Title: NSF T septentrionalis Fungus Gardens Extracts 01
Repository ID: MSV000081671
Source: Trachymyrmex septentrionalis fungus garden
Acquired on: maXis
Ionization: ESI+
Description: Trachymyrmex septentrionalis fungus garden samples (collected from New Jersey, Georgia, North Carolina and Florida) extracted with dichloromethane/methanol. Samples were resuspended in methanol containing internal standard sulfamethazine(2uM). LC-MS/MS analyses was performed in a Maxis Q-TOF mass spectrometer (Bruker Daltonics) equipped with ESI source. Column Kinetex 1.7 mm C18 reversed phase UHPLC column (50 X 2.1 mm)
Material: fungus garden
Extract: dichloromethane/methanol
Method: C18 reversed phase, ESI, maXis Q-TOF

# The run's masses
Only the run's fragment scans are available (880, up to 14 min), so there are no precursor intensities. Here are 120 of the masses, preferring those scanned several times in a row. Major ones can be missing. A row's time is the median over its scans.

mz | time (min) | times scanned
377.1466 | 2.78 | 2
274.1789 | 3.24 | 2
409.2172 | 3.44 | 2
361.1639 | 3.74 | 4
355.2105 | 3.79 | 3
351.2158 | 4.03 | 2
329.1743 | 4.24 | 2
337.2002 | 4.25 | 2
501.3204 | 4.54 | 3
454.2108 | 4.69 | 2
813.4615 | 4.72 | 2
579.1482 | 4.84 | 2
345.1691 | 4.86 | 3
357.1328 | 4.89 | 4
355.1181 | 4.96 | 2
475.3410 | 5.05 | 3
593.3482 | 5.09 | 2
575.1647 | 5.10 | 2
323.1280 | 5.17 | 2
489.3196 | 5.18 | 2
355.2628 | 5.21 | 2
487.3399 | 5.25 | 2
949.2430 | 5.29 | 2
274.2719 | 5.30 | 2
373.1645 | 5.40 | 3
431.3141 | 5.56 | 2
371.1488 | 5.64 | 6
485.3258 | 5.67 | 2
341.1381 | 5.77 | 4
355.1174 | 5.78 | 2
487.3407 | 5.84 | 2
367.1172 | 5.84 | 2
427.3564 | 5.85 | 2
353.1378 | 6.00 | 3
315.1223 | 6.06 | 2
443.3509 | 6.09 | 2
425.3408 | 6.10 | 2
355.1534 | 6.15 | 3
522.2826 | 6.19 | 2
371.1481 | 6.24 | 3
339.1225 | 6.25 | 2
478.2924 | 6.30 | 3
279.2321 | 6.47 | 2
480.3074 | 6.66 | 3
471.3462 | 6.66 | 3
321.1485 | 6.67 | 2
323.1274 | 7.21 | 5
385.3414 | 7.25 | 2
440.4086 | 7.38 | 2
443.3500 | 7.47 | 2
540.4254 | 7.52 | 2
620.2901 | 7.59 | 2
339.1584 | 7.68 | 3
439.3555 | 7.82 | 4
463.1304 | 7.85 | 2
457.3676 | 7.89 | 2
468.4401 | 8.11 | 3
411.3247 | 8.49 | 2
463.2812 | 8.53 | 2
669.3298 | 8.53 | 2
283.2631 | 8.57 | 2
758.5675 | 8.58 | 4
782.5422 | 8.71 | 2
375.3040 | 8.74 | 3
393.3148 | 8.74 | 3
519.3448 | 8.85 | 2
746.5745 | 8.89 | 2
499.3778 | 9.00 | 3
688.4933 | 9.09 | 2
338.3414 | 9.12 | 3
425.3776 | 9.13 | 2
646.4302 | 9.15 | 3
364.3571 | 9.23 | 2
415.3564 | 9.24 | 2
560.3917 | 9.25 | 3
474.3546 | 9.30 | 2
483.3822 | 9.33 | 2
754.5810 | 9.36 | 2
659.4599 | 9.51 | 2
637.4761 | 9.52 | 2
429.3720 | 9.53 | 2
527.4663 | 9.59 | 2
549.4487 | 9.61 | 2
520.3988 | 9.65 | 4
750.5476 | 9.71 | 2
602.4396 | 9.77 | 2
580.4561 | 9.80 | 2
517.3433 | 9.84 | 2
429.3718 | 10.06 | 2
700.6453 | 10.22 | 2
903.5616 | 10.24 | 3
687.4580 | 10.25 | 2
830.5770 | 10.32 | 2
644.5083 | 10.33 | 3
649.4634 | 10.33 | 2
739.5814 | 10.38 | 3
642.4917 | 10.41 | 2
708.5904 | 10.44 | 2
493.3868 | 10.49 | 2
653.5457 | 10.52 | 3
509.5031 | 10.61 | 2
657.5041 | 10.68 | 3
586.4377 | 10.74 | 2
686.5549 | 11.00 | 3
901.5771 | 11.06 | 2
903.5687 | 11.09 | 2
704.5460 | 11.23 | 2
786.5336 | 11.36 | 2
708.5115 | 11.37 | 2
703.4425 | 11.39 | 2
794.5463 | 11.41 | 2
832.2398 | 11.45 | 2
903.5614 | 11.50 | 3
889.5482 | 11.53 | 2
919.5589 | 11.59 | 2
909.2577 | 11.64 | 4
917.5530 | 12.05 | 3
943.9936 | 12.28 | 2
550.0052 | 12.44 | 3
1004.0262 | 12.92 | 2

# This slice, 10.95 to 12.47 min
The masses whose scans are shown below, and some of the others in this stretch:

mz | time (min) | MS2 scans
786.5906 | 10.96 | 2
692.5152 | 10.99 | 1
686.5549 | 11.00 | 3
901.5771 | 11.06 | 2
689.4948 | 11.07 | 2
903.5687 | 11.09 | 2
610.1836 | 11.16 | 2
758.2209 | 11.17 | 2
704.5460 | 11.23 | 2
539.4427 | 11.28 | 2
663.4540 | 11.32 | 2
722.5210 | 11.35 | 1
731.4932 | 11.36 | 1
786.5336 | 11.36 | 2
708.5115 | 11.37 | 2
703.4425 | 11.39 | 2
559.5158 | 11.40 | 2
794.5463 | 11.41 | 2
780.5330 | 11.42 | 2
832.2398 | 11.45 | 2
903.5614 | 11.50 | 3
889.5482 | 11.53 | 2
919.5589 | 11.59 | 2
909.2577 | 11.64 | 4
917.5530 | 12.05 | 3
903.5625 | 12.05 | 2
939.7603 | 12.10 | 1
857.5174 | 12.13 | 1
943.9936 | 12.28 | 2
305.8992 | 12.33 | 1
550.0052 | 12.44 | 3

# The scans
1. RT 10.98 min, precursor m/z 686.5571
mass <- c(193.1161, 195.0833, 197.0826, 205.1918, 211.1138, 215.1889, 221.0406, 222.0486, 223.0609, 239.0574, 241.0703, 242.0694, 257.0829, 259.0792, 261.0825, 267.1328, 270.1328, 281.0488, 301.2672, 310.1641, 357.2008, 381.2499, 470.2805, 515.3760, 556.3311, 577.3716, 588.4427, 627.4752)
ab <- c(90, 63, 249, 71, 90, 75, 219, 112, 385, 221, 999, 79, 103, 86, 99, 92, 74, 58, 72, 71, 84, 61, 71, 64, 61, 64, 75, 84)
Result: Ion formula probably C39H76NO8+. This scan alone may not settle the call. Estimated probability 0.82.
Peak formulas, by exact mass: 310.1641 = C16H24NO5+; 270.1328 = C13H20NO5+; 241.0703 = C11H13O6+; 223.0609 = C11H11O5+; 197.0826 = C13H11NO+•

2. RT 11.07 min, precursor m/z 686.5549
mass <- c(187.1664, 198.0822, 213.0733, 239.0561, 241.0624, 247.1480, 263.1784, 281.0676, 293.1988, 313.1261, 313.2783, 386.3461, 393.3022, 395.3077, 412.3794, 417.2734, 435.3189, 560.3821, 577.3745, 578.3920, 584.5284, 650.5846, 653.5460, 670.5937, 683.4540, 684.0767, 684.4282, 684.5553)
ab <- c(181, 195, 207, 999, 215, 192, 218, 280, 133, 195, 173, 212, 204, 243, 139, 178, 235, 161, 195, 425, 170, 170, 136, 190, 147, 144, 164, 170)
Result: Ion formula probably C39H76NO8+. This scan alone may not settle the call.

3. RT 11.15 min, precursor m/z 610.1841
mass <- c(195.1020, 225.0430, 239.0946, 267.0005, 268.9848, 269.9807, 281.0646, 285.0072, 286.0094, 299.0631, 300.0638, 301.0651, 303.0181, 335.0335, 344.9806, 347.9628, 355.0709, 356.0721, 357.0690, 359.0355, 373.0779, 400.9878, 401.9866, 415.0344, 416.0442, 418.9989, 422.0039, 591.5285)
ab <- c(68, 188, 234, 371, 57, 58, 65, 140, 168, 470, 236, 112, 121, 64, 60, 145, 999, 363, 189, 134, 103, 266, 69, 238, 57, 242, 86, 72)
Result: Reads as siloxane background ion. This scan alone may not settle the call. Estimated probability 0.93.

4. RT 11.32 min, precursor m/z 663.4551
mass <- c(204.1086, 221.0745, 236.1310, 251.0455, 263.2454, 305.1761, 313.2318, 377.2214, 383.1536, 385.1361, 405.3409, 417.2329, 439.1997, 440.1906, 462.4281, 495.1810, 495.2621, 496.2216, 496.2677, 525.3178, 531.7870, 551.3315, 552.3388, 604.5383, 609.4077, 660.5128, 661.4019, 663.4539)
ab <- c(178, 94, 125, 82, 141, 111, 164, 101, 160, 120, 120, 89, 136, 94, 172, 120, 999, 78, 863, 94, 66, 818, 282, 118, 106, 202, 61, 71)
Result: Ion C42H64O4P+, likely [M+H]+ of C42H63O4P; structure open.

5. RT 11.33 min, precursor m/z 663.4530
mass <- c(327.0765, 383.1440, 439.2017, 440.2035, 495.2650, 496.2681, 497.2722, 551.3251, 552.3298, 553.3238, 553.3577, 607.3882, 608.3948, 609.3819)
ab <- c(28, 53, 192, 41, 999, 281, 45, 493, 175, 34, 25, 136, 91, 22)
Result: Neutral formula C42H63O4P ([M+H]+); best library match Tris(2,4-di-tert-butylphenyl)phosphate, SMILES CC(C)(C)c1ccc(OP(=O)(Oc2ccc(C(C)(C)C)cc2C(C)(C)C)Oc2ccc(C(C)(C)C)cc2C(C)(C)C)c(C(C)(C)C)c1. Belongs to Organic acids and derivatives / Organic phosphoric acids and derivatives.
Peak formulas, by exact mass: 607.3882 = C38H56O4P+ (C4H8 lost); 495.2650 = C30H40O4P+; 439.2017 = C26H32O4P+; 327.0765 = C18H16O4P+

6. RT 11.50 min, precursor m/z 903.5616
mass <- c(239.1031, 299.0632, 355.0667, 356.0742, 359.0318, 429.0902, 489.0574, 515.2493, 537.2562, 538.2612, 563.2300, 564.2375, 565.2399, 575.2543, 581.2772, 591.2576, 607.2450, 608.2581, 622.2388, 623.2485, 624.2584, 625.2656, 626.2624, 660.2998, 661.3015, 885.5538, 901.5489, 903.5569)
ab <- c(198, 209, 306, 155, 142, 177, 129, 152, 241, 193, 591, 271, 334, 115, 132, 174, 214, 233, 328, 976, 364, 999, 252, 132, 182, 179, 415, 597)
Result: Ion formula probably C55H75N4O7+. Estimated probability 0.58. Likely class: Tetrapyrroles and derivatives.
Peak formulas, by exact mass: 903.5569 = C55H75N4O7+ precursor; 885.5538 = C55H73N4O6+ (H2O lost); 661.3015 = C39H41N4O6+; 625.2656 = C35H37N4O7+; 624.2584 = C35H36N4O7+•; 623.2485 = C35H35N4O7+; 622.2388 = C35H34N4O7+•; 607.2450 = C36H35N2O7+; 591.2576 = C35H35N4O5+; 581.2772 = C34H37N4O5+; 575.2543 = C36H35N2O5+; 564.2375 = C35H34NO6+; 563.2300 = C33H31N4O5+; 538.2612 = C37H34N2O2+•; 515.2493 = C26H35N4O7+; 356.0742 = C16H12N4O6+•; 355.0667 = C16H11N4O6+; 299.0632 = C10H11N4O7+; 239.1031 = C11H15N2O4+

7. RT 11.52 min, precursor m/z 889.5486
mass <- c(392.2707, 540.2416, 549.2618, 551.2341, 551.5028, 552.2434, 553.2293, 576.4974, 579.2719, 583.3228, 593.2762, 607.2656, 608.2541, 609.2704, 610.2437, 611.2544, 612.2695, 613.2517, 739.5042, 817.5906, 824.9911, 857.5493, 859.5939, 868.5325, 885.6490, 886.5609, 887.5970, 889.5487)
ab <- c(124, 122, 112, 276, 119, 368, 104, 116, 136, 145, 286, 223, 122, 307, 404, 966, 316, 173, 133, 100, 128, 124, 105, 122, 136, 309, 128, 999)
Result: Ion formula probably C54H73N4O7+. This scan alone may not settle the call.

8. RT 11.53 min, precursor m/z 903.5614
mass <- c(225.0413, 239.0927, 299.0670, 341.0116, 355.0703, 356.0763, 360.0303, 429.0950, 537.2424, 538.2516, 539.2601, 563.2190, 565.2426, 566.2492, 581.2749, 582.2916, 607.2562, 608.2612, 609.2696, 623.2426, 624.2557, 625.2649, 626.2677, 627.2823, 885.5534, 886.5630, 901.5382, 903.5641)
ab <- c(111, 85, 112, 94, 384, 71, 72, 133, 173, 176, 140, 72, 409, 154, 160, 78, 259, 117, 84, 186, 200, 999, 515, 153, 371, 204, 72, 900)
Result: Ion formula probably C55H75N4O7+. This scan alone may not settle the call. Estimated probability 0.69.
Peak formulas, by exact mass: 903.5641 = C55H75N4O7+ precursor; 886.5630 = C55H74N4O6+•; 885.5534 = C55H73N4O6+ (H2O lost); 627.2823 = C35H39N4O7+; 625.2649 = C35H37N4O7+; 624.2557 = C35H36N4O7+•; 609.2696 = C35H37N4O6+; 607.2562 = C35H35N4O6+; 581.2749 = C34H37N4O5+; 566.2492 = C33H34N4O5+•; 565.2426 = C33H33N4O5+; 563.2190 = C34H31N2O6+; 539.2601 = C38H35O3+; 538.2516 = C29H36N3O7+; 355.0703 = C21H11N2O4+; 299.0670 = C15H11N2O5+; 239.0927 = C13H11N4O+

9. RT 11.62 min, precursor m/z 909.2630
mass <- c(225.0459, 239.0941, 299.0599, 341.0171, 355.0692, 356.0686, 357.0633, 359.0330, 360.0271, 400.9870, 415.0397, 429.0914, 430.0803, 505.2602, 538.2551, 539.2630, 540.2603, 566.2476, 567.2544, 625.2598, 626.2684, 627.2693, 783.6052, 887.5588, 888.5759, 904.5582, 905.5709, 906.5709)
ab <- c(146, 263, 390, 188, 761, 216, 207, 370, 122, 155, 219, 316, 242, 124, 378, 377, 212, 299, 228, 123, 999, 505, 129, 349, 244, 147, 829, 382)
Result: Reads as siloxane background ion. This scan alone may not settle the call. Estimated probability 0.87.

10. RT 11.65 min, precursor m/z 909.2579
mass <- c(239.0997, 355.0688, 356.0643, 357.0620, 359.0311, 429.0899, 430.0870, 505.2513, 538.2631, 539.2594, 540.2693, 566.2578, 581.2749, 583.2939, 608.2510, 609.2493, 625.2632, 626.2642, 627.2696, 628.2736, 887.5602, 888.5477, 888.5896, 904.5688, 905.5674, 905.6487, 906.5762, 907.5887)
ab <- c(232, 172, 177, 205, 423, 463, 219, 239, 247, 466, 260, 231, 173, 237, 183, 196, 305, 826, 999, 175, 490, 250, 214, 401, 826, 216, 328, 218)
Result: Reads as siloxane background ion. This scan alone may not settle the call. Estimated probability 0.93.

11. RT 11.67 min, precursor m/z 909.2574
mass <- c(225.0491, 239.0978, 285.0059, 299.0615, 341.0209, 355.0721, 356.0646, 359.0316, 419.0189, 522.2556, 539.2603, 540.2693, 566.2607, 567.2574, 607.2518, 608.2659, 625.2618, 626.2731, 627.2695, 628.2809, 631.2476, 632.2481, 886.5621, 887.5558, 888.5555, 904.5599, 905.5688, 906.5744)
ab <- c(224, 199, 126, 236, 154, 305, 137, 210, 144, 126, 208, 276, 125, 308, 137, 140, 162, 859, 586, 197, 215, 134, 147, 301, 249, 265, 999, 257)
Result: Reads as siloxane background ion. This scan alone may not settle the call. Estimated probability 0.93.

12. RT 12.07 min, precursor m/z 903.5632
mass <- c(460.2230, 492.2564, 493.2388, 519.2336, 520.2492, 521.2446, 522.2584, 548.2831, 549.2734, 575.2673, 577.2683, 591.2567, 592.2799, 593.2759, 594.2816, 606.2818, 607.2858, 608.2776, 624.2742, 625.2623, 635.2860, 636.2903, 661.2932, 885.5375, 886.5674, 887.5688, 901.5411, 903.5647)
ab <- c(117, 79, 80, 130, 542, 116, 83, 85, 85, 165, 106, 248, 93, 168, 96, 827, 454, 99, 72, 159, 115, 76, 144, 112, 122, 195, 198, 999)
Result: Ion C55H75N4O7+, likely [M+H]+ of C55H74N4O7; structure open. This scan alone may not settle the call. Estimated probability 0.80.
Peak formulas, by exact mass: 903.5647 = C55H75N4O7+ precursor; 661.2932 = C40H41N2O7+; 635.2860 = C37H39N4O6+; 625.2623 = C35H37N4O7+; 608.2776 = C36H38N3O6+; 606.2818 = C38H40NO6+; 594.2816 = C37H40NO6+; 593.2759 = C35H37N4O5+; 592.2799 = C36H38N3O5+; 577.2683 = C36H37N2O5+; 575.2673 = C35H35N4O4+; 549.2734 = C35H37N2O4+; 522.2584 = C29H36N3O6+; 521.2446 = C33H33N2O4+; 520.2492 = C34H34NO4+; 519.2336 = C29H33N3O6+•; 460.2230 = C27H30N3O4+

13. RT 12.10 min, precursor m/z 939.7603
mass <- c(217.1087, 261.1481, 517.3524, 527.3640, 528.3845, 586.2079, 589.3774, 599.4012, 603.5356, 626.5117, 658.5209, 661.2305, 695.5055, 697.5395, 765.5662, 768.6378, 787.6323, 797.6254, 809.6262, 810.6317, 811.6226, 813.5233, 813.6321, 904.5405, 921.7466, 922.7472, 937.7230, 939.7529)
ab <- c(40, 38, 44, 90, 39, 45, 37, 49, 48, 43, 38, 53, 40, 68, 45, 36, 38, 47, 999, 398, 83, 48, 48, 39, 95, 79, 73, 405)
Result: Ion formula probably C57H104NaO8+.
Peak formulas, by exact mass: 939.7529 = C57H104NaO8+ precursor; 921.7466 = C57H102NaO7+ (H2O lost); 809.6262 = C49H86NaO7+; 797.6254 = C48H86NaO7+; 697.5395 = C42H74NaO6+; 603.5356 = C39H71O4+; 517.3524 = C31H49O6+

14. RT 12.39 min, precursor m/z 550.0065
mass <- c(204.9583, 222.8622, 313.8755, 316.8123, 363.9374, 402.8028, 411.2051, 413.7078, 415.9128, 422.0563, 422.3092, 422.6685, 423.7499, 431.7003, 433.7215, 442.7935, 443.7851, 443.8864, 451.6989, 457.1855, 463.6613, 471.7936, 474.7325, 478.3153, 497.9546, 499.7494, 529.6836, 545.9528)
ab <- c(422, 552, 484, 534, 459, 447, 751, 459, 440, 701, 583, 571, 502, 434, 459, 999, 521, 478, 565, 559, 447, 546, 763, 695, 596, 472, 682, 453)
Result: Reads as inorganic or metal-containing ion. Estimated probability 0.65.

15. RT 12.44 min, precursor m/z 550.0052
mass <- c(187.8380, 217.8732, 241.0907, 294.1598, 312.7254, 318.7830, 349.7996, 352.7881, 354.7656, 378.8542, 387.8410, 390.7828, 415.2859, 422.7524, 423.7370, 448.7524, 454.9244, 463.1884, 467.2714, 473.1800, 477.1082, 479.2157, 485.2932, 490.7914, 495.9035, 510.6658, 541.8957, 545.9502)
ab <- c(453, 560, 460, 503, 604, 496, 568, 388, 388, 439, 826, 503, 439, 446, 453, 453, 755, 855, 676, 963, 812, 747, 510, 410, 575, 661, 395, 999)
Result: Reads as inorganic or metal-containing ion. Estimated probability 0.65.

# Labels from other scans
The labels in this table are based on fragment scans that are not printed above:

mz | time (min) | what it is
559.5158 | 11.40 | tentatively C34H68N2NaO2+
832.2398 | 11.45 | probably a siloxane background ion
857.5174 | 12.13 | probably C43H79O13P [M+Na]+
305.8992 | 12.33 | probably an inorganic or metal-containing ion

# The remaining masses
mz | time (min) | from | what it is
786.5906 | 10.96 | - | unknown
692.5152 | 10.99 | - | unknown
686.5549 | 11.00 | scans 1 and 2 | tentatively C39H76NO8+
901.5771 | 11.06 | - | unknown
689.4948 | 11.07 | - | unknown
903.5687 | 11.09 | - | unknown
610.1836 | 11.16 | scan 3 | probably a siloxane background ion
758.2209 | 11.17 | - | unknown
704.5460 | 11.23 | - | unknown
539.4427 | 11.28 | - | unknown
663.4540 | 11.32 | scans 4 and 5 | putatively Tris(2,4-di-tert-butylphenyl)phosphate, C42H63O4P [M+H]+, usually a lab contaminant
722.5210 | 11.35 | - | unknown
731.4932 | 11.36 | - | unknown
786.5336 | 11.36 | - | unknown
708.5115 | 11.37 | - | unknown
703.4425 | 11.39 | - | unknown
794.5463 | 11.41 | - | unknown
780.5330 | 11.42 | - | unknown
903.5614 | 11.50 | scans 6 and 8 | tentatively C55H75N4O7+
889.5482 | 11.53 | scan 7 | tentatively C54H73N4O7+
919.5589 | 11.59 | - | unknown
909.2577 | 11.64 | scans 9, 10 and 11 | probably a siloxane background ion
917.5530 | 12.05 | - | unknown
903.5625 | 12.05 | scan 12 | probably C55H74N4O7 [M+H]+
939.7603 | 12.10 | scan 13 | tentatively C57H104NaO8+
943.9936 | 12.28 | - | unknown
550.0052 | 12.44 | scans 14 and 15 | probably an inorganic or metal-containing ion